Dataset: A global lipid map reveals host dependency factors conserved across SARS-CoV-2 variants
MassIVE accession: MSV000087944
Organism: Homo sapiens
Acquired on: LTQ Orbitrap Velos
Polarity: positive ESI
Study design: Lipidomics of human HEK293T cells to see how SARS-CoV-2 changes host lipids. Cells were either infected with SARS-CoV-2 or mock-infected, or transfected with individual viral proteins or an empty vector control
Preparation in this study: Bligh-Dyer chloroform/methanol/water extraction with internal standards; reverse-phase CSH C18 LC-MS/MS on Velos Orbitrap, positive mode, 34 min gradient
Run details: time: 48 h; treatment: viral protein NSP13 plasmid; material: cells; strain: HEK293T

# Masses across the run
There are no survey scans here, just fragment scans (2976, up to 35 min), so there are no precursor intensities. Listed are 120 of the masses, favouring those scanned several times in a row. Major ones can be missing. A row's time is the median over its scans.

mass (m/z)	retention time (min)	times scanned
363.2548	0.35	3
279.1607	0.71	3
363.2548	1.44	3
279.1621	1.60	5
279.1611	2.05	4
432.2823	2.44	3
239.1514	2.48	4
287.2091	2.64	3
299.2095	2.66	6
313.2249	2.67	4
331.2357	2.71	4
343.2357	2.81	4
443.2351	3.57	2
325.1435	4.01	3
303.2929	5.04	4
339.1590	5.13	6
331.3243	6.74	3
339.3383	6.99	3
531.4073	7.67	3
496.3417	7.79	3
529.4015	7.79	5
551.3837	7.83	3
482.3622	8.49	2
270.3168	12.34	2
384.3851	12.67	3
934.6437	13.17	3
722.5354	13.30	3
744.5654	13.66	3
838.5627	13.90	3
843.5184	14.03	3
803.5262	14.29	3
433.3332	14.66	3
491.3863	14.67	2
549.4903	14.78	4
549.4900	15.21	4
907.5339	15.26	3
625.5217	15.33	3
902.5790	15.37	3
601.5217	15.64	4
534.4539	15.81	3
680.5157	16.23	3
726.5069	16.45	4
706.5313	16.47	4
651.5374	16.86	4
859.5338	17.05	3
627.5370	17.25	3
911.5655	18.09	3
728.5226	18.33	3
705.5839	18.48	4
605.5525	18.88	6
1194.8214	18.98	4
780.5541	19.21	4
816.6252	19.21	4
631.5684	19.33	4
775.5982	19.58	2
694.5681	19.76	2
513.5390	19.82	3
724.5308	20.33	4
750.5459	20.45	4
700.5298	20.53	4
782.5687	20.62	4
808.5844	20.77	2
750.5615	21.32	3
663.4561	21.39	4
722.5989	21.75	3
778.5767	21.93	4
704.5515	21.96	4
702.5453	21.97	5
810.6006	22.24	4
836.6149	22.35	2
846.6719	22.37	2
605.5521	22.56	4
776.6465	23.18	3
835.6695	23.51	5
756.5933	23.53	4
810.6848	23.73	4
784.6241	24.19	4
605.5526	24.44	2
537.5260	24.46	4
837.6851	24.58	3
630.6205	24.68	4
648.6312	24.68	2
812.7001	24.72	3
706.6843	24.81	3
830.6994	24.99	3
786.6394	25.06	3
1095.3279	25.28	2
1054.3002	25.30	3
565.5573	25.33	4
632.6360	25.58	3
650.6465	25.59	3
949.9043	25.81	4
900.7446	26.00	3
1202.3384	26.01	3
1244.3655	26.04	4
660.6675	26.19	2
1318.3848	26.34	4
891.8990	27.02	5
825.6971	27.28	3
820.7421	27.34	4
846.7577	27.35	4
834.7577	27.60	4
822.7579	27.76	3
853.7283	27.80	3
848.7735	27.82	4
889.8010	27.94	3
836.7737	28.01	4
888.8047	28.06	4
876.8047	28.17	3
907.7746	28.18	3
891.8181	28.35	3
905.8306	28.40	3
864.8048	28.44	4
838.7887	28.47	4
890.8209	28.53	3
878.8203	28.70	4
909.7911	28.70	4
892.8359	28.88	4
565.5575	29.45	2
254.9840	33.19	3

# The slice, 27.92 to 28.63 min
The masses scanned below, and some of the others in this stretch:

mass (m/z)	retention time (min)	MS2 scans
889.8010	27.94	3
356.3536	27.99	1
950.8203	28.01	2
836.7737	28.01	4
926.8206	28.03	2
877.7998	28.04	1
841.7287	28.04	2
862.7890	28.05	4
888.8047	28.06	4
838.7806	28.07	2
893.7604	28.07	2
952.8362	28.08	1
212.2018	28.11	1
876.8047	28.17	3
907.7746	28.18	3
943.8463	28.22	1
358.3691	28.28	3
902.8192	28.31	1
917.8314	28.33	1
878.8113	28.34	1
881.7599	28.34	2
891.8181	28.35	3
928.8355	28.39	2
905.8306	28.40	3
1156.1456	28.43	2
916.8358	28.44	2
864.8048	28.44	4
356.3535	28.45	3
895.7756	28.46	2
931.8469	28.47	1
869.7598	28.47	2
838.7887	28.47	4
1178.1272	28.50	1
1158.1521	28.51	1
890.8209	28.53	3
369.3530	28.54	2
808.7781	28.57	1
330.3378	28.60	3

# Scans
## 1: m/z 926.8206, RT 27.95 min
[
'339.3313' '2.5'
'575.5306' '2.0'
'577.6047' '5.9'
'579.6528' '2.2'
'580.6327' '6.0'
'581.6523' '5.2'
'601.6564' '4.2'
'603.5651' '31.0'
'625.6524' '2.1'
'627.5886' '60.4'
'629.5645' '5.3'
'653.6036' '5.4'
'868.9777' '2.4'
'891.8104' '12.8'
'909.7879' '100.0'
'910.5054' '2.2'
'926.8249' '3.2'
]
Tentative composition C59H108NO6+.

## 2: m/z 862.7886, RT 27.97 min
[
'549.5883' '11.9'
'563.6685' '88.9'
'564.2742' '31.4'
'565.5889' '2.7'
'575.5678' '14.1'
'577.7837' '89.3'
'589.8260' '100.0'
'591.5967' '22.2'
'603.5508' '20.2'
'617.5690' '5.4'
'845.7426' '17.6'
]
Tentative composition C54H104NO6+. This scan alone may not settle the call.

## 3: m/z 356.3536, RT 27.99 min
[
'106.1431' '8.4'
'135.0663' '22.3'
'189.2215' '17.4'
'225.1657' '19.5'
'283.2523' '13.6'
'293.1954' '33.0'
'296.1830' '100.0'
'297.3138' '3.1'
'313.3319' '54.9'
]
Composition C22H46NO2+; not identified further.

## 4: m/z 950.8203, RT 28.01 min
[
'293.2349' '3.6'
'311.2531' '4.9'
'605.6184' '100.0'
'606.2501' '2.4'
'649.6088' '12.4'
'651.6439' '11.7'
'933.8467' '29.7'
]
Tentative composition C61H108NO6+.

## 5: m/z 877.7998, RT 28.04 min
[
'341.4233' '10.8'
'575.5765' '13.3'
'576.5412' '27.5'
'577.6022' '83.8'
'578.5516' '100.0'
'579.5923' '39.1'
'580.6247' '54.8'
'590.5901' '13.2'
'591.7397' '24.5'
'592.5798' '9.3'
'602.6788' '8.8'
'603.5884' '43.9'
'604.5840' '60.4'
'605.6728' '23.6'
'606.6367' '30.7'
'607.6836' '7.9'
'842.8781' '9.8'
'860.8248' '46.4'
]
Tentative composition C54H105N2O6+. This scan alone may not settle the call.

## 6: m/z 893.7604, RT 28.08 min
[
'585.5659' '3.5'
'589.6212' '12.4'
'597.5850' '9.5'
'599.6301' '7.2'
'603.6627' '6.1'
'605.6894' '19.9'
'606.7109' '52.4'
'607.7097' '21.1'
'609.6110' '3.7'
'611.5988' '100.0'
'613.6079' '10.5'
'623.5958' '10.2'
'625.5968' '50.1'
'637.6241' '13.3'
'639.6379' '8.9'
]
Ion C56H102NaO6+, likely [M+Na]+ of C56H102O6; structure open. This scan alone may not settle the call. (p = 0.75).
Fragment ions: 597.5850: C38H77O4+; 611.5988: C39H79O4+; 625.5968: C43H77O2+

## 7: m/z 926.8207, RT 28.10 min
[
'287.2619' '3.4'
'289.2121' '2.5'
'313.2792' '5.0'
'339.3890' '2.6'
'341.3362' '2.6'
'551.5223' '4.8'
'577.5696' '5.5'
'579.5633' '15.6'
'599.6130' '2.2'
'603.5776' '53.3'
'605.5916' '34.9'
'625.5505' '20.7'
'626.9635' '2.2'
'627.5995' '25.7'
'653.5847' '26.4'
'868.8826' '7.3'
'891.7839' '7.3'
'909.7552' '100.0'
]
Composition C59H108NO6+; not identified further.

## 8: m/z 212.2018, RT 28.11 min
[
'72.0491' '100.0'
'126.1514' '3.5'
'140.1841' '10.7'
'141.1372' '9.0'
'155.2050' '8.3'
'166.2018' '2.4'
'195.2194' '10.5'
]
Tentative composition C13H26NO+. Much of the strong signal is not assigned to this ion.

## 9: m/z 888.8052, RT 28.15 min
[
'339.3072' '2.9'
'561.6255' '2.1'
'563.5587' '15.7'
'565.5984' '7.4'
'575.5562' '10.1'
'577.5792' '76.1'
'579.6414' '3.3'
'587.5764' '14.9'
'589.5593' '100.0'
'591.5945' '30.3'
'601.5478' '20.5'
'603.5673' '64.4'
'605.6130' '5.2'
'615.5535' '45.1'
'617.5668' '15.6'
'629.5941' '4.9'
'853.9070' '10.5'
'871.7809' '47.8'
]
Appears at about the same time as scan 6, and the two masses fit one molecule, C56H102O6, as [M+Na]+ there and [M+NH4]+ here. So this ion is probably C56H106NO6+.

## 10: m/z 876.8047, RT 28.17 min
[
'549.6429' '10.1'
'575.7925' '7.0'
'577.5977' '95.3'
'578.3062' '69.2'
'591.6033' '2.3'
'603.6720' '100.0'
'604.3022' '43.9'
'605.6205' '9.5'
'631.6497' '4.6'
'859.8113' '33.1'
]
Tentative composition C55H106NO6+.

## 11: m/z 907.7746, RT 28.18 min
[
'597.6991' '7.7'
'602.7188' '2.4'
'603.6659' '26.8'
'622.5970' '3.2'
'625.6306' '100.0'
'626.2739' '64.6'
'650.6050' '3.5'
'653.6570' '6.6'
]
Ion C57H104NaO6+, likely [M+Na]+ of C57H104O6; structure open. (p = 0.91) Class: Glycerolipids. This scan alone may not settle the call.

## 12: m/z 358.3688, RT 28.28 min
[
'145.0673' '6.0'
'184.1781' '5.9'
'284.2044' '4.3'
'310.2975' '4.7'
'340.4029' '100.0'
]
Tentative composition C22H48NO2+.

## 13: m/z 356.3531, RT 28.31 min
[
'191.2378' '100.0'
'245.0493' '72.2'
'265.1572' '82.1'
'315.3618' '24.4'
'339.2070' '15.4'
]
Composition C22H46NO2+; not identified further.

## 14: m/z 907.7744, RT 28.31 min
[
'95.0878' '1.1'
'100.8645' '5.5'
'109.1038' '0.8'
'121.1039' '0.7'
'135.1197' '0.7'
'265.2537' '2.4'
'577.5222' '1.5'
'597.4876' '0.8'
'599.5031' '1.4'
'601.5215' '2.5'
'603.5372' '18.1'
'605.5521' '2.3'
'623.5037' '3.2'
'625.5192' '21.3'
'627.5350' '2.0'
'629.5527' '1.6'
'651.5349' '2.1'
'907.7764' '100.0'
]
Tentative composition C57H104NaO6+.
Fragment ions: 265.2537: C18H33O+; 577.5222: C37H69O4+; 599.5031: C37H68NaO4+; 603.5372: C39H71O4+; 623.5037: C39H68NaO4+; 651.5349: C41H72NaO4+; 907.7764: precursor

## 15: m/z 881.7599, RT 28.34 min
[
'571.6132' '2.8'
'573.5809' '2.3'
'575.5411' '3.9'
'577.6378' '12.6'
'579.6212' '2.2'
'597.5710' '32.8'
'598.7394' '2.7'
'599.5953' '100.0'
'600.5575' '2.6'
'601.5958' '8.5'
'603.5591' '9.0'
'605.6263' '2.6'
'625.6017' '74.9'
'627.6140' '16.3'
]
Composition C55H102NaO6+; not identified further. This scan alone may not settle the call.

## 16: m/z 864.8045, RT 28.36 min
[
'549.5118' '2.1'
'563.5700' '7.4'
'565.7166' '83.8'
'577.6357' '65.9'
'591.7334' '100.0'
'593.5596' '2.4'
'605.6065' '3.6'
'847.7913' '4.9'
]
Tentative composition C54H106NO6+.

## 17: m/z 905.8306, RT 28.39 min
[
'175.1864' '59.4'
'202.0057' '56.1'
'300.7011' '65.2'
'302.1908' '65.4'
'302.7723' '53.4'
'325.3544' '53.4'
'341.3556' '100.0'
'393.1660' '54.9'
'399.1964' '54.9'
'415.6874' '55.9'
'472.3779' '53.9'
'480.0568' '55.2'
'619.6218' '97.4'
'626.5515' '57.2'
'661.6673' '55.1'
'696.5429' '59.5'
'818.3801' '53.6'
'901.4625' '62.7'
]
Tentative composition C56H109N2O6+. This ion alone may not settle the call.

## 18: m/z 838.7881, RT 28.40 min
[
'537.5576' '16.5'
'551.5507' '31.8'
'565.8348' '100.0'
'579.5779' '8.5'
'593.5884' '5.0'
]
Tentative composition C52H104NO6+. Much of the strong signal is not assigned to this ion.

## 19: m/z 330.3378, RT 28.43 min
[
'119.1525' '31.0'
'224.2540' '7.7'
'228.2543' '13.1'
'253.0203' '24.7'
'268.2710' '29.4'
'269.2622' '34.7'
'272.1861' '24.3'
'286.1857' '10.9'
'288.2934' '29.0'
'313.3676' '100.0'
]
Tentative composition C20H44NO2+. Much of the strong signal is not assigned to this ion.

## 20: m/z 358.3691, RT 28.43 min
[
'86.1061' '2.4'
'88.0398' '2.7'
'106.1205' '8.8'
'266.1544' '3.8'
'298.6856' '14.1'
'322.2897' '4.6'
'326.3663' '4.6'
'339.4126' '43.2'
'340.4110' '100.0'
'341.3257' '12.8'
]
Tentative composition C22H48NO2+. Much of the strong signal is not assigned to this ion.

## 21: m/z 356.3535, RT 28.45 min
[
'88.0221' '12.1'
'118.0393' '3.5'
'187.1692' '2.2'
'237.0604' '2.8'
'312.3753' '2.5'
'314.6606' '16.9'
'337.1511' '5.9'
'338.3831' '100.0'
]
Composition C22H46NO2+; not identified further. Much of the strong signal is not assigned to this ion.

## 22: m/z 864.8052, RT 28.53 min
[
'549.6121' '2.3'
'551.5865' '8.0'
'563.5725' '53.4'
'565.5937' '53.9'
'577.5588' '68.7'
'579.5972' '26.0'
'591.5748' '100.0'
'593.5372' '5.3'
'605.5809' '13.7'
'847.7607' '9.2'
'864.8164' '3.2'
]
Composition C54H106NO6+; not identified further. (p = 0.98). Class: Glycerolipids.
Fragment ions: 565.5937: C38H77O2+; 577.5588: C38H73O3+; 591.5748: C39H75O3+

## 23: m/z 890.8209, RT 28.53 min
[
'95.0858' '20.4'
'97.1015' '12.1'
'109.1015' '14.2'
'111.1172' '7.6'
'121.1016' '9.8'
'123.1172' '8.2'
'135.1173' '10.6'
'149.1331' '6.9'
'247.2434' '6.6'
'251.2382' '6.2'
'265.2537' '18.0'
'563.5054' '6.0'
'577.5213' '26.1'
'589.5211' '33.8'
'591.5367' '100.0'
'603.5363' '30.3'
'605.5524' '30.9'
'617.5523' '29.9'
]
Level 3: TG 53:2 | C56H104O6 | [M+NH4]+.
Fragment ions: 95.0858: C7H11+; 97.1015: C7H13+; 109.1015: C8H13+; 111.1172: C8H15+; 121.1016: C9H13+; 123.1172: C9H15+; 135.1173: C10H15+; 149.1331: C11H17+; 247.2434: C18H31+; 251.2382: C17H31O+; 265.2537: C18H33O+; 563.5054: C36H67O4+; 577.5213: C37H69O4+; 589.5211: C38H69O4+; 591.5367: C38H71O4+; 603.5363: C39H71O4+; 605.5524: C39H73O4+; 617.5523: C40H73O4+

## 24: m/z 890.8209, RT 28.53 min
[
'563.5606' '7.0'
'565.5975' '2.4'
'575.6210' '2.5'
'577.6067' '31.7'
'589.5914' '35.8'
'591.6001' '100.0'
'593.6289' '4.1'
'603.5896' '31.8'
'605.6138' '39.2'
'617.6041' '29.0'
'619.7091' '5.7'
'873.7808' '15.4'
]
Tentative composition C56H108NO6+.

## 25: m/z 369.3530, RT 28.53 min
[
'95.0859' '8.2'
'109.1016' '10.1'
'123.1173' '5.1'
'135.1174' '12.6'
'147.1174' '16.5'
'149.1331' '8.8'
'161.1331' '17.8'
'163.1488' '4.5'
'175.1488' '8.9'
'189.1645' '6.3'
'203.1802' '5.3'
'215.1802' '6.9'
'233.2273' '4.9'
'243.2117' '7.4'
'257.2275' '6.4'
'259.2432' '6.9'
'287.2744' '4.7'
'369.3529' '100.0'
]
Composition C27H45+; not identified further. (p = 1.00). Class: Steroids and steroid derivatives.
Fragment ions: 95.0859: C7H11+; 109.1016: C8H13+; 123.1173: C9H15+; 135.1174: C10H15+; 147.1174: C11H15+; 149.1331: C11H17+; 161.1331: C12H17+; 163.1488: C12H19+; 175.1488: C13H19+; 189.1645: C14H21+; 203.1802: C15H23+; 215.1802: C16H23+; 233.2273: C17H29+; 243.2117: C18H27+; 257.2275: C19H29+; 259.2432: C19H31+; 287.2744: C21H35+; 369.3529: precursor

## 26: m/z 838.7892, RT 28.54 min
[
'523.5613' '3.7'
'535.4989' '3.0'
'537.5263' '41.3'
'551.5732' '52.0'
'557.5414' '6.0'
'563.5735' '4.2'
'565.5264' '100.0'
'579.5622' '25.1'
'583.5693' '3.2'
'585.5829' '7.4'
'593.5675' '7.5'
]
Composition C52H104NO6+; not identified further.

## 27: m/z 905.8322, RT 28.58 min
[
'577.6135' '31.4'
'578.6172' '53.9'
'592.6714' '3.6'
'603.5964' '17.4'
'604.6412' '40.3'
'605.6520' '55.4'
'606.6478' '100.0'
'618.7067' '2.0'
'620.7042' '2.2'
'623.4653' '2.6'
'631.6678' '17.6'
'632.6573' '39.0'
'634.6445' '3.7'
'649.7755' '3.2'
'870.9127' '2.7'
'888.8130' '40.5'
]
Tentative composition C56H109N2O6+. This ion alone may not settle the call.

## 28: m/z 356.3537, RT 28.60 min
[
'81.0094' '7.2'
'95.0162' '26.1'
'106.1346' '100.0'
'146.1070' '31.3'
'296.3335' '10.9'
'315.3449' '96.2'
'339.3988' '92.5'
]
Composition C22H46NO2+; not identified further. Much of the strong signal is not assigned to this ion.

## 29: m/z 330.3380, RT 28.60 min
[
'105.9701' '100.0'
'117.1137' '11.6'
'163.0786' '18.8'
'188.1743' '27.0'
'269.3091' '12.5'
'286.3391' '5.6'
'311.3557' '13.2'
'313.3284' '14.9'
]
Tentative composition C20H44NO2+. Much of the strong signal is not assigned to this ion.

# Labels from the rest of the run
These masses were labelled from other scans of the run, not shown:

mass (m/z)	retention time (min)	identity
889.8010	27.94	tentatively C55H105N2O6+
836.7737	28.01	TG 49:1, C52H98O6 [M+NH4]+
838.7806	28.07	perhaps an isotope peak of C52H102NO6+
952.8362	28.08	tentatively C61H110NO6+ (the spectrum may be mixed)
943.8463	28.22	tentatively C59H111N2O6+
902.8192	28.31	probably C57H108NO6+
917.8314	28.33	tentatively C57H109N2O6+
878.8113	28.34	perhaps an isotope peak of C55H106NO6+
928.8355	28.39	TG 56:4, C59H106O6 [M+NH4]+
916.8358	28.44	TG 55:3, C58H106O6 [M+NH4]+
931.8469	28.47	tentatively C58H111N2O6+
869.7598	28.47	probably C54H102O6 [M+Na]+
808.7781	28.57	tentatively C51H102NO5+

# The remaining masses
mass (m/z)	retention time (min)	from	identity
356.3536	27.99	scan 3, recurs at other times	probably C22H46NO2+ (perhaps background, or a peak's tail)
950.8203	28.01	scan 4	tentatively C61H108NO6+
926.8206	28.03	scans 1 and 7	tentatively C59H108NO6+
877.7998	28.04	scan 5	tentatively C54H105N2O6+
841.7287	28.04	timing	probably [M+Na]+ of the molecule that gives 836.7737 (TG 49:1)
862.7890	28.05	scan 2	tentatively C54H104NO6+
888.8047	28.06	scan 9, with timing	probably [M+NH4]+ of the molecule that gives 893.7604 (C56H102O6)
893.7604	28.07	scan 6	probably C56H102O6 [M+Na]+
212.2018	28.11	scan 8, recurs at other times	tentatively C13H26NO+ (the spectrum may be mixed) (perhaps background, or a peak's tail)
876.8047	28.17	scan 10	tentatively C55H106NO6+
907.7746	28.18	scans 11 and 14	probably C57H104O6 [M+Na]+
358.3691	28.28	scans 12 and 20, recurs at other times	tentatively C22H48NO2+ (perhaps background, or a peak's tail)
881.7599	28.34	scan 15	probably C55H102NaO6+
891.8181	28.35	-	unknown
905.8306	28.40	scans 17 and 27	tentatively C56H109N2O6+
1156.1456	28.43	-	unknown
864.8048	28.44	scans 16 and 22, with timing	probably [M+NH4]+ of the molecule that gives 869.7598 (C54H102O6)
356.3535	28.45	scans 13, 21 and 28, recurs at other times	probably C22H46NO2+ (perhaps background, or a peak's tail)
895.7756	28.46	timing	probably [M+Na]+ of the molecule that gives 890.8209 (TG 53:2)
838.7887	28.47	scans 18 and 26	tentatively C52H104NO6+ (the spectrum may be mixed)
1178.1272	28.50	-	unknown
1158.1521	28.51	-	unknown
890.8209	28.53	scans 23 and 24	TG 53:2, C56H104O6 [M+NH4]+
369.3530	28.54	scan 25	C27H45+
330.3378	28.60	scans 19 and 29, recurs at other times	tentatively C20H44NO2+ (the spectrum may be mixed) (perhaps background, or a peak's tail)

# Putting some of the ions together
- At 28.01 min, 2 masses probably come from one molecule, TG 49:1 (C52H98O6): 836.7737 [M+NH4]+ and 841.7287 [M+Na]+.
- At 28.07 min, 2 masses probably come from one molecule, C56H102O6: 893.7604 [M+Na]+ and 888.8047 [M+NH4]+.
- At 28.47 min, 2 masses probably come from one molecule, C54H102O6: 869.7598 [M+Na]+ and 864.8048 [M+NH4]+.
- At 28.53 min, 2 masses probably come from one molecule, TG 53:2 (C56H104O6): 890.8209 [M+NH4]+ and 895.7756 [M+Na]+.